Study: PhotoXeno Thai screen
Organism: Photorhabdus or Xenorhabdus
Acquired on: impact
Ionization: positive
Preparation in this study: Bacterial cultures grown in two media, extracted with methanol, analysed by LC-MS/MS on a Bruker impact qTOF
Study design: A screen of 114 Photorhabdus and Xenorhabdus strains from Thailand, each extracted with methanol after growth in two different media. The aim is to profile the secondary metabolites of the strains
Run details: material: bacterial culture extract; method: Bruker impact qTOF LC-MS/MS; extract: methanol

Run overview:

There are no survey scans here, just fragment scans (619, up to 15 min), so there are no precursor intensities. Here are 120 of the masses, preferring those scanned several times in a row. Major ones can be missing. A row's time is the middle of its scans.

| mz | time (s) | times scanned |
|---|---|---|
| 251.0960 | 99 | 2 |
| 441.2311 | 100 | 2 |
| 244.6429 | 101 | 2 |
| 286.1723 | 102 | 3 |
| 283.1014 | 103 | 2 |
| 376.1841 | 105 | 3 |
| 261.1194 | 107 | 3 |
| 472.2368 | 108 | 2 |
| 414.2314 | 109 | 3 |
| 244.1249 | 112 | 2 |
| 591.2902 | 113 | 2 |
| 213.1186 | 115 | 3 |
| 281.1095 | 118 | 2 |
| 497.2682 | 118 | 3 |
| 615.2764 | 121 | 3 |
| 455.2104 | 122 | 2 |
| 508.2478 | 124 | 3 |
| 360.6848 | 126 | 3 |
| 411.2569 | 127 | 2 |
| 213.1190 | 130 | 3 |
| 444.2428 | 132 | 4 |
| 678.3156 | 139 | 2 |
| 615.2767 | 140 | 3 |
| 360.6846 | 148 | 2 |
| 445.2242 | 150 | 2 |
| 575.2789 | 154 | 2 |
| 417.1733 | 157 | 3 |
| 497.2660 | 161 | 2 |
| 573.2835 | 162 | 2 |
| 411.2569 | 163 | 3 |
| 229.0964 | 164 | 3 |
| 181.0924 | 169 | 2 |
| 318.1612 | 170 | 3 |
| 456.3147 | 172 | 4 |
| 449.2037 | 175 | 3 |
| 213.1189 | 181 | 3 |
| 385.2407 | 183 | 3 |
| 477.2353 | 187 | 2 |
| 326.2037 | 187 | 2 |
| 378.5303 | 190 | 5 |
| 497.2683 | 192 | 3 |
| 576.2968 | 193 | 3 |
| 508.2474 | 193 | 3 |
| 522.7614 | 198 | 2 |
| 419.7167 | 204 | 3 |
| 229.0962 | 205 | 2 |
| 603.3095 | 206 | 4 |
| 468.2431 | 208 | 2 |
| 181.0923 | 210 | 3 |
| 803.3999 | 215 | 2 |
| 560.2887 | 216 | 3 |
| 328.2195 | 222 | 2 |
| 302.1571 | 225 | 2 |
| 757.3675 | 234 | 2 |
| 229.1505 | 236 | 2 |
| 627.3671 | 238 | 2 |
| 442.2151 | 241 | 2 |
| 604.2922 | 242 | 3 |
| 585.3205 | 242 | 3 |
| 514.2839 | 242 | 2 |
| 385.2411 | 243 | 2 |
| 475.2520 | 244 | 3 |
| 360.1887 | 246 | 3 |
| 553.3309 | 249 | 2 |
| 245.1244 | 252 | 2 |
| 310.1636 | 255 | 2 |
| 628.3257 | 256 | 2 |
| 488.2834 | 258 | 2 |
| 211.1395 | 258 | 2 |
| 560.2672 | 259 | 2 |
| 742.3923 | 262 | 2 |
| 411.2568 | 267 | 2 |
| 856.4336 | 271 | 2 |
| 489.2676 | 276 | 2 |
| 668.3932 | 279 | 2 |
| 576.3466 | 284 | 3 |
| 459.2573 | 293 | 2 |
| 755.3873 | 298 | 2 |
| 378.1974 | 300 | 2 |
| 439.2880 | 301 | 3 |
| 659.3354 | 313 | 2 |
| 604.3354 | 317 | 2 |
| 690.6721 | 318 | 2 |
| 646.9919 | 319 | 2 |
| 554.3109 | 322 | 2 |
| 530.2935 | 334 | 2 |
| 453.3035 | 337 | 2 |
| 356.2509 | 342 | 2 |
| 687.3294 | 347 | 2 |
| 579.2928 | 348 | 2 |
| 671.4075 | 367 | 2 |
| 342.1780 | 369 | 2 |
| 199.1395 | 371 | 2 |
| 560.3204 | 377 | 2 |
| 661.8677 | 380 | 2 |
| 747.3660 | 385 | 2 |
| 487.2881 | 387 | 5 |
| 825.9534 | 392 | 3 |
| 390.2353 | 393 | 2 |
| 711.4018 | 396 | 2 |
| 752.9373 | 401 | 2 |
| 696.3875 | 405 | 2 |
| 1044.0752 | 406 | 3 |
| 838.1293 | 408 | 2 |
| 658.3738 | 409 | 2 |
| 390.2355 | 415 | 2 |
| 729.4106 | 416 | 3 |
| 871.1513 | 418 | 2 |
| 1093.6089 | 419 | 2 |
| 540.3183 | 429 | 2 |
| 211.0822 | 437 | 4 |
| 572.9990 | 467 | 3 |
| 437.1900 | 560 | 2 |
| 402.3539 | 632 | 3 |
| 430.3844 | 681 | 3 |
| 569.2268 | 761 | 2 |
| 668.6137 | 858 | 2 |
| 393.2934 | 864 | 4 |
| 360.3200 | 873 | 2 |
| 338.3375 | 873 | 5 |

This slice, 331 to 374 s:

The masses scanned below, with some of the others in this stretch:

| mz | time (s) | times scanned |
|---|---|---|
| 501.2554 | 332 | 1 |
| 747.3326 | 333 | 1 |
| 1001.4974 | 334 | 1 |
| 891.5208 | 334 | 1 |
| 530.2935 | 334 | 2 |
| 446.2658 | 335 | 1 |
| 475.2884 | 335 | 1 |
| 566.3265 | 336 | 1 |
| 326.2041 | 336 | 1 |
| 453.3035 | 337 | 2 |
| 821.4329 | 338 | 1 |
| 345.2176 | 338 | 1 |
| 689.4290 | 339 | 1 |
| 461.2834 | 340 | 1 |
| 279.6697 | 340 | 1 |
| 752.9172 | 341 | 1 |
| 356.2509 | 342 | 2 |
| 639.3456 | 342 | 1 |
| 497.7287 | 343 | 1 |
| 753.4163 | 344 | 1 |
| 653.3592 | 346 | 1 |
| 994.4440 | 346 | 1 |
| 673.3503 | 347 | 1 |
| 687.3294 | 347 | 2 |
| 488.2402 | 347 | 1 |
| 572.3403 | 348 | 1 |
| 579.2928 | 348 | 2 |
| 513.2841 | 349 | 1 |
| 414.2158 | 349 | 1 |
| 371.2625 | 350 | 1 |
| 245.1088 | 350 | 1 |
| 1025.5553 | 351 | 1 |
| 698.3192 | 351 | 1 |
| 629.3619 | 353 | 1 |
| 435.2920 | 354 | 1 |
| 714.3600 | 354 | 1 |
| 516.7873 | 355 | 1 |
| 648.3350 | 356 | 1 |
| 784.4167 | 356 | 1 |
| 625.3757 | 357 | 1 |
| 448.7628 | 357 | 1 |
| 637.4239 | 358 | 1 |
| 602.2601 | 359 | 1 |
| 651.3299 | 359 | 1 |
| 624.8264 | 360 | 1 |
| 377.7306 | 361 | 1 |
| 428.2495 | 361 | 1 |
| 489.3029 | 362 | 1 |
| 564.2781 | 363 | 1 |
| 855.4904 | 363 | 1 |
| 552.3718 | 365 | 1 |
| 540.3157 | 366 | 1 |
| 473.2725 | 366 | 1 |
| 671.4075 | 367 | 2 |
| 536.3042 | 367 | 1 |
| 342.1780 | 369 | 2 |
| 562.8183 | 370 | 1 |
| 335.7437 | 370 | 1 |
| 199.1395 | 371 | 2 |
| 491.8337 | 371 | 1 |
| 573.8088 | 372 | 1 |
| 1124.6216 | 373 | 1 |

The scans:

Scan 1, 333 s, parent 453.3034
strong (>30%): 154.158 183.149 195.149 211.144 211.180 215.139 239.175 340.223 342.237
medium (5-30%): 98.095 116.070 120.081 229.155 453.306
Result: C23H41N4O5+; most likely C23H40N4O5 as [M+H]+. No structure assigned. Confidence 0.73.
Peak assignments:
  m/z 98.095 C6H12N+
  m/z 116.070 C5H10NO2+
  m/z 154.158 C10H20N+
  m/z 195.149 C11H19N2O+
  m/z 211.144 C11H19N2O2+
  m/z 211.180 C12H23N2O+
  m/z 215.139 C10H19N2O3+
  m/z 453.306 precursor

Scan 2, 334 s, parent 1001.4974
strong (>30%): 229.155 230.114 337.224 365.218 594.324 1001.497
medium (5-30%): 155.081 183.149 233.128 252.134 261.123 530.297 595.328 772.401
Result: [M+H]+ of C50H68N10O12; a weak lead is CCC(C)C(NC(=O)C1CCCN1C(=O)CNC(=O)C1CCCN1C(=O)C(Cc1ccccc1)NC(=O)C1CCCN1C(=O)C(N)Cc1ccc(O)cc1)C(=O)N1CCCC1C(=O)NC(CC(N)=O)C(=O)O or something close to it. Confidence 0.51.
Peak assignments:
  m/z 155.081 C7H11N2O2+
  m/z 233.128 C13H17N2O2+
  m/z 1001.497 precursor
Chance of each structure for C50H68N10O12 [M+H]+:
  0.38 CCC(C)C(NC(=O)C1CCCN1C(=O)CNC(=O)C1CCCN1C(=O)C(Cc1ccccc1)NC(=O)C1CCCN1C(=O)C(N)Cc1ccc(O)cc1)C(=O)N1CCCC1C(=O)NC(CC(N)=O)C(=O)O
  0.62 other

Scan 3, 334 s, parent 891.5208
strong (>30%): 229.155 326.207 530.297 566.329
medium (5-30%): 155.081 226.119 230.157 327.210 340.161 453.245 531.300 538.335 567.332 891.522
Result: [M+H]+ of C42H70N10O11; a weak lead is CCC(C)C(NC(=O)C(CC(N)=O)NC(=O)C(CCC(N)=O)NC(=O)C1CCCN1C(=O)C(N)CC(C)C)C(=O)N1CCCC1C(=O)N1CCCC1C(=O)NC(CC(C)C)C(=O)O or something close to it. Confidence 0.51.
Peak assignments:
  m/z 155.081 C7H11N2O2+
  m/z 891.522 precursor
Chance of each structure for C42H70N10O11 [M+H]+:
  0.13 CCC(C)C(NC(=O)C(CC(N)=O)NC(=O)C(CCC(N)=O)NC(=O)C1CCCN1C(=O)C(N)CC(C)C)C(=O)N1CCCC1C(=O)N1CCCC1C(=O)NC(CC(C)C)C(=O)O
  0.87 other

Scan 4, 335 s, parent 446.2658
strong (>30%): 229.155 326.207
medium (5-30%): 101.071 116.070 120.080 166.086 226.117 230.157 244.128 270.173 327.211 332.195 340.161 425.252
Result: Low-mass fragments fit 116.070 C5H10NO2+, 101.071 C4H9N2O+. No confident formula. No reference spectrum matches.

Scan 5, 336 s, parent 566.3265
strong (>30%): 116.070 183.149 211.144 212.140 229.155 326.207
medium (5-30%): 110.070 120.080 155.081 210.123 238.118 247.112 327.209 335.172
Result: Low-mass fragments fit 116.070 C5H10NO2+. No confident formula. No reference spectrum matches.

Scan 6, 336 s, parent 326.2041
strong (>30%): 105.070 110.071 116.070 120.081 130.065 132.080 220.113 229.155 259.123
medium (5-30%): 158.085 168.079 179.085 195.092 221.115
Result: Low-mass fragments fit 116.070 C5H10NO2+. Candidate ion formulas, none certain: C16H28N3O4+, score 0.17. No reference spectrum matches.

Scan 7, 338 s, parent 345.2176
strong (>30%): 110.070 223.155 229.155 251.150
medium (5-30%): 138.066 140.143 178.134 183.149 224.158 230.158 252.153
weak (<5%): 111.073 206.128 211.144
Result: Likely magnesium adduct ion: MgC13H34N2O5Na+. Confidence 0.51.

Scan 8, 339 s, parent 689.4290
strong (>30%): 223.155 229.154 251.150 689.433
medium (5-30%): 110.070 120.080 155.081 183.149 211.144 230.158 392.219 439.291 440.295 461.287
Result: [M+H]+ of C34H56N8O7; a weak lead is CC(C)CC(NC(=O)C1CCCN1C(=O)C(CC(C)C)NC(=O)C1CCCN1C(=O)C(CC(C)C)NC(=O)C(N)Cc1cnc[nH]1)C(=O)O or something close to it. Confidence 0.51.
Peak assignments:
  m/z 110.070 C5H8N3+
  m/z 155.081 C7H11N2O2+
  m/z 211.144 C11H19N2O2+
  m/z 689.433 precursor
Chance of each structure for C34H56N8O7 [M+H]+:
  0.31 CC(C)CC(NC(=O)C1CCCN1C(=O)C(CC(C)C)NC(=O)C1CCCN1C(=O)C(CC(C)C)NC(=O)C(N)Cc1cnc[nH]1)C(=O)O
  0.04 CC(C)CC(N)C(=O)NC(Cc1cnc[nH]1)C(=O)NC(CC(C)C)C(=O)N1CCCC1C(=O)NC(CC(C)C)C(=O)N1CCCC1C(=O)O
  0.65 other

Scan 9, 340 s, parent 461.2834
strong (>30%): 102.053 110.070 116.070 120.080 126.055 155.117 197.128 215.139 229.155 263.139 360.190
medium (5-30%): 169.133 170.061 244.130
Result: Low-mass fragments fit 116.070 C5H10NO2+, 102.053 C4H8NO2+. No confident formula. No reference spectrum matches.

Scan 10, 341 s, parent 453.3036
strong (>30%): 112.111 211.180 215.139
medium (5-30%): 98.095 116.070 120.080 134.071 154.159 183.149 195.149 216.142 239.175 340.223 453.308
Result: Tentative composition C23H41N4O5+. This scan alone may not settle the call. Confidence 0.76.
Peak assignments:
  m/z 98.095 C6H12N+
  m/z 112.111 C7H14N+
  m/z 116.070 C5H10NO2+
  m/z 134.071 C7H8N3+
  m/z 154.159 C10H20N+
  m/z 195.149 C11H19N2O+
  m/z 211.180 C12H23N2O+
  m/z 215.139 C10H19N2O3+
  m/z 453.308 precursor

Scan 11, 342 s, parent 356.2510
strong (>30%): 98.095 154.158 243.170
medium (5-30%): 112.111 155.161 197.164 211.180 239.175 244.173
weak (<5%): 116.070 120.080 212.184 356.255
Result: C18H34N3O4+; most likely C18H33N3O4 as [M+H]+. No structure assigned. This scan alone may not settle the call. Confidence 0.74.
Peak assignments:
  m/z 98.095 C6H12N+
  m/z 112.111 C7H14N+
  m/z 116.070 C5H10NO2+
  m/z 154.158 C10H20N+
  m/z 197.164 C11H21N2O+
  m/z 211.180 C12H23N2O+
  m/z 239.175 C13H23N2O2+
  m/z 356.255 precursor

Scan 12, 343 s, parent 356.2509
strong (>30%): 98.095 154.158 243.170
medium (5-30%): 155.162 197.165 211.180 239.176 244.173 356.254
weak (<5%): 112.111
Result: C18H34N3O4+; most likely C18H33N3O4 as [M+H]+. No structure assigned. Confidence 0.71. Likely class: Carboxylic acids and derivatives. This scan alone may not settle the call.
Peak assignments:
  m/z 98.095 C6H12N+
  m/z 154.158 C10H20N+
  m/z 197.165 C11H21N2O+
  m/z 211.180 C12H23N2O+
  m/z 239.176 C13H23N2O2+
  m/z 356.254 precursor

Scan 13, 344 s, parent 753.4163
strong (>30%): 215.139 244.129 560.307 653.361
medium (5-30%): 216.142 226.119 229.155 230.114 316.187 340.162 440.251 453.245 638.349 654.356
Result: No confident formula. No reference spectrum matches.

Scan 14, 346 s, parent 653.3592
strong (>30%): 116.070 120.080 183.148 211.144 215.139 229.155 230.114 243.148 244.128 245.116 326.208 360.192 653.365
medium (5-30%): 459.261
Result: Low-mass fragments fit 116.070 C5H10NO2+. No confident formula. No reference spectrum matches.

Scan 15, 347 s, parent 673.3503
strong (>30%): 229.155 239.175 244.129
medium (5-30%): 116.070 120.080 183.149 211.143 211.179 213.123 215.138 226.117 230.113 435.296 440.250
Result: Low-mass fragments fit 116.070 C5H10NO2+. No confident formula. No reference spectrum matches.

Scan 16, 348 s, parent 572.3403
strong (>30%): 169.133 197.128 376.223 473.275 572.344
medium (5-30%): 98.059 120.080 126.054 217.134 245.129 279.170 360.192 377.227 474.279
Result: [M+H]+ of C30H45N5O6; a weak lead is CC(C)CC(NC(=O)C(Cc1ccccc1)NC(=O)C1CCCN1C(=O)C1CCCN1C(=O)C(N)C(C)C)C(=O)O or something close to it. Confidence 0.56.
Peak assignments:
  m/z 98.059 C5H8NO+
  m/z 126.054 C6H8NO2+
  m/z 169.133 C9H17N2O+
  m/z 217.134 C13H17N2O+
  m/z 360.192 C19H26N3O4+
  m/z 473.275 C25H37N4O5+
  m/z 572.344 precursor

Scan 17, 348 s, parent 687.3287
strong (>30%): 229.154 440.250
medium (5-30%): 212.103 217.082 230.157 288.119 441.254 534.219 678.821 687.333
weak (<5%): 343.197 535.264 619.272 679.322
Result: No confident formula. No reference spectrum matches.

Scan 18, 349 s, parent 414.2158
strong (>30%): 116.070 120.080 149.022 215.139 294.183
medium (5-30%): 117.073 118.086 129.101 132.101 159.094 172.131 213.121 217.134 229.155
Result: Low-mass fragments fit 118.086 C5H12NO2+, 116.070 C5H10NO2+. No confident formula. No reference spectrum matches.

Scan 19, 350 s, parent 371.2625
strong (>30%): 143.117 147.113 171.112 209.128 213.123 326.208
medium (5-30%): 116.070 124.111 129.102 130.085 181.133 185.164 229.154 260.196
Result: Tentative composition C23H35N2O2+. This scan alone may not settle the call. Confidence 0.63.
Peak assignments:
  m/z 116.070 C5H10NO2+
  m/z 124.111 C8H14N+
  m/z 130.085 C6H12NO2+
  m/z 143.117 C7H15N2O+
  m/z 147.113 C6H15N2O2+
  m/z 171.112 C8H15N2O2+
  m/z 181.133 C10H17N2O+
  m/z 185.164 C10H21N2O+
  m/z 209.128 C11H17N2O2+
  m/z 326.208 C21H28NO2+

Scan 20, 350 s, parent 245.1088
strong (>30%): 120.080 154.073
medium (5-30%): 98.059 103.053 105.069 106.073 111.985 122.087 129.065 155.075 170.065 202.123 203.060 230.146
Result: Losses from the precursor: C3H6 to 203.060. No confident formula. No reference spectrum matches.

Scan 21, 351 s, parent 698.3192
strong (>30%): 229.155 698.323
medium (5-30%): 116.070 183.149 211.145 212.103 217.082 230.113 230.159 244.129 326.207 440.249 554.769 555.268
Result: Low-mass fragments fit 116.070 C5H10NO2+. No confident formula. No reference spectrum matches.

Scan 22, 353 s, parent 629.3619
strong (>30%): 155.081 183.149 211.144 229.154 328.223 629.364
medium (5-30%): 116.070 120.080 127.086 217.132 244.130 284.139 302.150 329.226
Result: [M+H]+ of C32H48N6O7; a weak lead is CCC(C)C(NC(=O)C1CCCN1C(=O)C(Cc1ccccc1)NC(=O)C1CCCN1C(=O)CN)C(=O)NC(C(=O)O)C(C)C or something close to it. Confidence 0.52. Likely class: Polypeptides.
Peak assignments:
  m/z 116.070 C5H10NO2+
  m/z 127.086 C6H11N2O+
  m/z 155.081 C7H11N2O2+
  m/z 211.144 C11H19N2O2+
  m/z 217.132 C13H17N2O+
  m/z 629.364 precursor
Chance of each structure for C32H48N6O7 [M+H]+:
  0.42 CCC(C)C(NC(=O)C1CCCN1C(=O)C(Cc1ccccc1)NC(=O)C1CCCN1C(=O)CN)C(=O)NC(C(=O)O)C(C)C
  0.07 CC(C)CC(NC(=O)C1CCCN1C(=O)C(Cc1ccccc1)NC(=O)C1CCCN1C(=O)CN)C(=O)NC(C(=O)O)C(C)C (in silico)
  0.51 other

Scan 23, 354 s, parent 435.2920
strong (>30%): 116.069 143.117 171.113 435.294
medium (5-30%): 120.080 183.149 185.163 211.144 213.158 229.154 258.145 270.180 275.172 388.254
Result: Low-mass fragments fit 116.069 C5H10NO2+. No confident formula. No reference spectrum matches.

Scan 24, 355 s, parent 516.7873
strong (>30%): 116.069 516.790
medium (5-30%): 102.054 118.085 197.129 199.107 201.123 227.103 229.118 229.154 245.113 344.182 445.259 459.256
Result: Low-mass fragments fit 118.085 C5H12NO2+, 116.069 C5H10NO2+, 102.054 C4H8NO2+. No confident formula. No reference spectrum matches.

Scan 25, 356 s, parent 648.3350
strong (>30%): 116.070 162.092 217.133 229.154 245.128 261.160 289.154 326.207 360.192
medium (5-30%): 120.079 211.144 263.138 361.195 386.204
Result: C35H46N5O7+; most likely C35H45N5O7 as [M+H]+. No structure assigned. Confidence 0.77.
Peak assignments:
  m/z 116.070 C5H10NO2+
  m/z 162.092 C10H12NO+
  m/z 211.144 C11H19N2O2+
  m/z 217.133 C13H17N2O+
  m/z 245.128 C14H17N2O2+
  m/z 263.138 C14H19N2O3+

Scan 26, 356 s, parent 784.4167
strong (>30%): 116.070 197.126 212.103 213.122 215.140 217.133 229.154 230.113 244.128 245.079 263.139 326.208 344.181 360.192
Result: Low-mass fragments fit 116.070 C5H10NO2+. No confident formula. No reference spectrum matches.

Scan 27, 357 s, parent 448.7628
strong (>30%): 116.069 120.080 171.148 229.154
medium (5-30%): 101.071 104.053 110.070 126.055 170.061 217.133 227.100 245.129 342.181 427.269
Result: Low-mass fragments fit 116.069 C5H10NO2+, 101.071 C4H9N2O+. No confident formula. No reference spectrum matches.

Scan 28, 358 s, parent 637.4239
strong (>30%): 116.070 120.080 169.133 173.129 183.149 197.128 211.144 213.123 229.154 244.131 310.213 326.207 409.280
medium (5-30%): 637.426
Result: C32H57N6O7+; most likely C32H56N6O7 as [M+H]+. No structure assigned. This scan alone may not settle the call. Confidence 0.77.
Peak assignments:
  m/z 116.070 C5H10NO2+
  m/z 169.133 C9H17N2O+
  m/z 173.129 C8H17N2O2+
  m/z 211.144 C11H19N2O2+
  m/z 213.123 C10H17N2O3+
  m/z 409.280 C21H37N4O4+
  m/z 637.426 precursor

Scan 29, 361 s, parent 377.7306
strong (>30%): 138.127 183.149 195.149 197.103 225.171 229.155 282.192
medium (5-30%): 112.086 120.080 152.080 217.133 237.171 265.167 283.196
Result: No confident formula. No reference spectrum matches.

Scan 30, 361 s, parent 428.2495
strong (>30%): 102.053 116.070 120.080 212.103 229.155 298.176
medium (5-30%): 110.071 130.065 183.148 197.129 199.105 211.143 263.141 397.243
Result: Low-mass fragments fit 116.070 C5H10NO2+, 102.053 C4H8NO2+. No confident formula. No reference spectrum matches.

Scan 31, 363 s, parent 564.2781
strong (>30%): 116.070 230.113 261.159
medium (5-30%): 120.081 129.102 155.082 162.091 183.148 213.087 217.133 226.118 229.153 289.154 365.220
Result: C30H38N5O6+; most likely C30H37N5O6 as [M+H]+. No structure assigned. Confidence 0.90. Likely class: Polypeptides. This scan alone may not settle the call.
Peak assignments:
  m/z 116.070 C5H10NO2+
  m/z 155.082 C7H11N2O2+
  m/z 162.091 C10H12NO+
  m/z 213.087 C9H13N2O4+
  m/z 217.133 C13H17N2O+
  m/z 226.118 C10H16N3O3+
  m/z 230.113 C9H16N3O4+
Chance of each structure for C30H37N5O6 [M+H]+:
  0.17 NCC(=O)N1CCCC1C(=O)NC(Cc1ccccc1)C(=O)N1CCCC1C(=O)NC(Cc1ccccc1)C(=O)O (in silico)
  0.83 other

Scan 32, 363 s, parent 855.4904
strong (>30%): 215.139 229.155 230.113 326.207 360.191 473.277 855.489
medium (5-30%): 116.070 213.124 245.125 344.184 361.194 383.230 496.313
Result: [M+H]+ of C43H66N8O10; a weak lead is CC(C)C(NC(=O)C(NC(=O)C1CCCN1C(=O)C(N)C(C)O)C(C)C)C(=O)NC(C(=O)N1CCCC1C(=O)N1CCCC1C(=O)NC(Cc1ccccc1)C(=O)O)C(C)C or something close to it. Confidence 0.57. Likely class: Polypeptides. This scan alone may not settle the call.
Peak assignments:
  m/z 116.070 C5H10NO2+
  m/z 855.489 precursor

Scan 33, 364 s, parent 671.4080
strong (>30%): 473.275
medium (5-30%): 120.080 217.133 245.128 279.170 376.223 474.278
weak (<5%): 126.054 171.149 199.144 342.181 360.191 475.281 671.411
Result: [M+H]+ of C35H54N6O7; a weak lead is CC(C)CC(NC(=O)C(Cc1ccccc1)NC(=O)C1CCCN1C(=O)C1CCCN1C(=O)C(NC(=O)C(N)C(C)C)C(C)C)C(=O)O or something close to it. Confidence 0.58.
Peak assignments:
  m/z 126.054 C6H8NO2+
  m/z 217.133 C13H17N2O+
  m/z 473.275 C25H37N4O5+
  m/z 671.411 precursor

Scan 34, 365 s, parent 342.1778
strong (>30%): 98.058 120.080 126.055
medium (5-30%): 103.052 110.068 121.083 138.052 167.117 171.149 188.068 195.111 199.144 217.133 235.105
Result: Tentatively Coluracetam, Cc1oc2nc3c(c(NC(=O)CN4CCCC4=O)c2c1C)CCCC3 (C19H23N3O3, [M+H]+). Confidence 0.61.
Peak assignments:
  m/z 98.058 C5H8NO+
  m/z 103.052 C8H7+
  m/z 126.055 C6H8NO2+
  m/z 138.052 C7H8NO2+
  m/z 167.117 C9H15N2O+
  m/z 171.149 C9H19N2O+
  m/z 188.068 C11H10NO2+
  m/z 195.111 C10H15N2O2+
  m/z 199.144 C10H19N2O2+
  m/z 217.133 C13H17N2O+
  m/z 235.105 C12H15N2O3+

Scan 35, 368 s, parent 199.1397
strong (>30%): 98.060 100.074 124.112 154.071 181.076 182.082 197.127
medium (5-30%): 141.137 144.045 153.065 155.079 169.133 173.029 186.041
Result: Low-mass fragments fit 124.112 C8H14N+. No confident formula. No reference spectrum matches.

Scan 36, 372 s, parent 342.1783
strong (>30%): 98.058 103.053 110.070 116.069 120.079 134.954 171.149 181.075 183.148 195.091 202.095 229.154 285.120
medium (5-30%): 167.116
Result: Low-mass fragments fit 116.069 C5H10NO2+. No confident formula. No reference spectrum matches.

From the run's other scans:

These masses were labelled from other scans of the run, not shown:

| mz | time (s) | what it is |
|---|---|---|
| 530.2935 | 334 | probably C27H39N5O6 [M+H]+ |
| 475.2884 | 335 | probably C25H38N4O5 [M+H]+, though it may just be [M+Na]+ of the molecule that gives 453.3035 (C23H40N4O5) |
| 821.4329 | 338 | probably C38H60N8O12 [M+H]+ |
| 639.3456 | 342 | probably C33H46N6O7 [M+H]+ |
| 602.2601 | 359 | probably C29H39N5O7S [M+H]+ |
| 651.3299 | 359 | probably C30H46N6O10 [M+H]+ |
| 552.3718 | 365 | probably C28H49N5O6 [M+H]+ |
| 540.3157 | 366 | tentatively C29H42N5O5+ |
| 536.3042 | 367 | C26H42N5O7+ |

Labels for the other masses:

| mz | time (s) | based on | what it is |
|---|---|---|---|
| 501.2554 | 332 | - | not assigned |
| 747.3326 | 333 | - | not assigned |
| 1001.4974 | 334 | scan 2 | tentatively CCC(C)C(NC(=O)C1CCCN1C(=O)CNC(=O)C1CCCN1C(=O)C(Cc1ccccc1)NC(=O)C1CCCN1C(=O)C(N)Cc1ccc(O)cc1)C(=O)N1CCCC1C(=O)NC(CC(N)=O)C(=O)O or an isomer, C50H68N10O12 [M+H]+ |
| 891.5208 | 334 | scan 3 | tentatively CCC(C)C(NC(=O)C(CC(N)=O)NC(=O)C(CCC(N)=O)NC(=O)C1CCCN1C(=O)C(N)CC(C)C)C(=O)N1CCCC1C(=O)N1CCCC1C(=O)NC(CC(C)C)C(=O)O or an isomer, C42H70N10O11 [M+H]+ |
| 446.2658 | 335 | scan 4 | not assigned |
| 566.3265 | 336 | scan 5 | not assigned |
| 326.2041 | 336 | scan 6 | not assigned |
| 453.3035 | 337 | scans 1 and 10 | probably C23H40N4O5 [M+H]+ |
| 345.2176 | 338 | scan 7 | probably a magnesium adduct ion |
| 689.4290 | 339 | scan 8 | tentatively CC(C)CC(NC(=O)C1CCCN1C(=O)C(CC(C)C)NC(=O)C1CCCN1C(=O)C(CC(C)C)NC(=O)C(N)Cc1cnc[nH]1)C(=O)O or an isomer, C34H56N8O7 [M+H]+ |
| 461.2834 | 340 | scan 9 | not assigned |
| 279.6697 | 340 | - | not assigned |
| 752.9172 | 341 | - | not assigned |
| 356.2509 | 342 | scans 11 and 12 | probably C18H33N3O4 [M+H]+ |
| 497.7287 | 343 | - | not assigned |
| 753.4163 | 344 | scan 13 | not assigned |
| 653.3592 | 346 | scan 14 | not assigned |
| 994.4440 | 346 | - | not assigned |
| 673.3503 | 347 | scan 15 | not assigned |
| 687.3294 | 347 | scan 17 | not assigned |
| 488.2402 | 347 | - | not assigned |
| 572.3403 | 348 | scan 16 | tentatively CC(C)CC(NC(=O)C(Cc1ccccc1)NC(=O)C1CCCN1C(=O)C1CCCN1C(=O)C(N)C(C)C)C(=O)O or an isomer, C30H45N5O6 [M+H]+ |
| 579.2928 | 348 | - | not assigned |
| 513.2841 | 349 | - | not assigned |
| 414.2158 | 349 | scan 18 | not assigned |
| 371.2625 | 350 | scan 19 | tentatively C23H35N2O2+ |
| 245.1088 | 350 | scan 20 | not assigned |
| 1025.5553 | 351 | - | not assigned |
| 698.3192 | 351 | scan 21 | not assigned |
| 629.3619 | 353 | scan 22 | tentatively CCC(C)C(NC(=O)C1CCCN1C(=O)C(Cc1ccccc1)NC(=O)C1CCCN1C(=O)CN)C(=O)NC(C(=O)O)C(C)C or an isomer, C32H48N6O7 [M+H]+ |
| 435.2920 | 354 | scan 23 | not assigned |
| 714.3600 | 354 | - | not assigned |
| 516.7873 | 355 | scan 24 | not assigned |
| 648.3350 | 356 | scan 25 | probably C35H45N5O7 [M+H]+ |
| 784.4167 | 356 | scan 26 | not assigned |
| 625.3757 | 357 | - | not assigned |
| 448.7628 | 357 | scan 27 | not assigned |
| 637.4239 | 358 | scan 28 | probably C32H56N6O7 [M+H]+ |
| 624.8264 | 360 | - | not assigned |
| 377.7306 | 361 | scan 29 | not assigned |
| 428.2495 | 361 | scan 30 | not assigned |
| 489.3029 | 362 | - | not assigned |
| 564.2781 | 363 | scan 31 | probably C30H37N5O6 [M+H]+ |
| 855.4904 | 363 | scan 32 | tentatively CC(C)C(NC(=O)C(NC(=O)C1CCCN1C(=O)C(N)C(C)O)C(C)C)C(=O)NC(C(=O)N1CCCC1C(=O)N1CCCC1C(=O)NC(Cc1ccccc1)C(=O)O)C(C)C or an isomer, C43H66N8O10 [M+H]+ |
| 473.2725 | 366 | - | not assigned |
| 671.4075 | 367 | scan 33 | tentatively CC(C)CC(NC(=O)C(Cc1ccccc1)NC(=O)C1CCCN1C(=O)C1CCCN1C(=O)C(NC(=O)C(N)C(C)C)C(C)C)C(=O)O or an isomer, C35H54N6O7 [M+H]+ |
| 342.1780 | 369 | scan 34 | tentatively Coluracetam, C19H23N3O3 [M+H]+ |
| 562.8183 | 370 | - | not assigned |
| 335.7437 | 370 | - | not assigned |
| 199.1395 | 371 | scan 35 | not assigned |
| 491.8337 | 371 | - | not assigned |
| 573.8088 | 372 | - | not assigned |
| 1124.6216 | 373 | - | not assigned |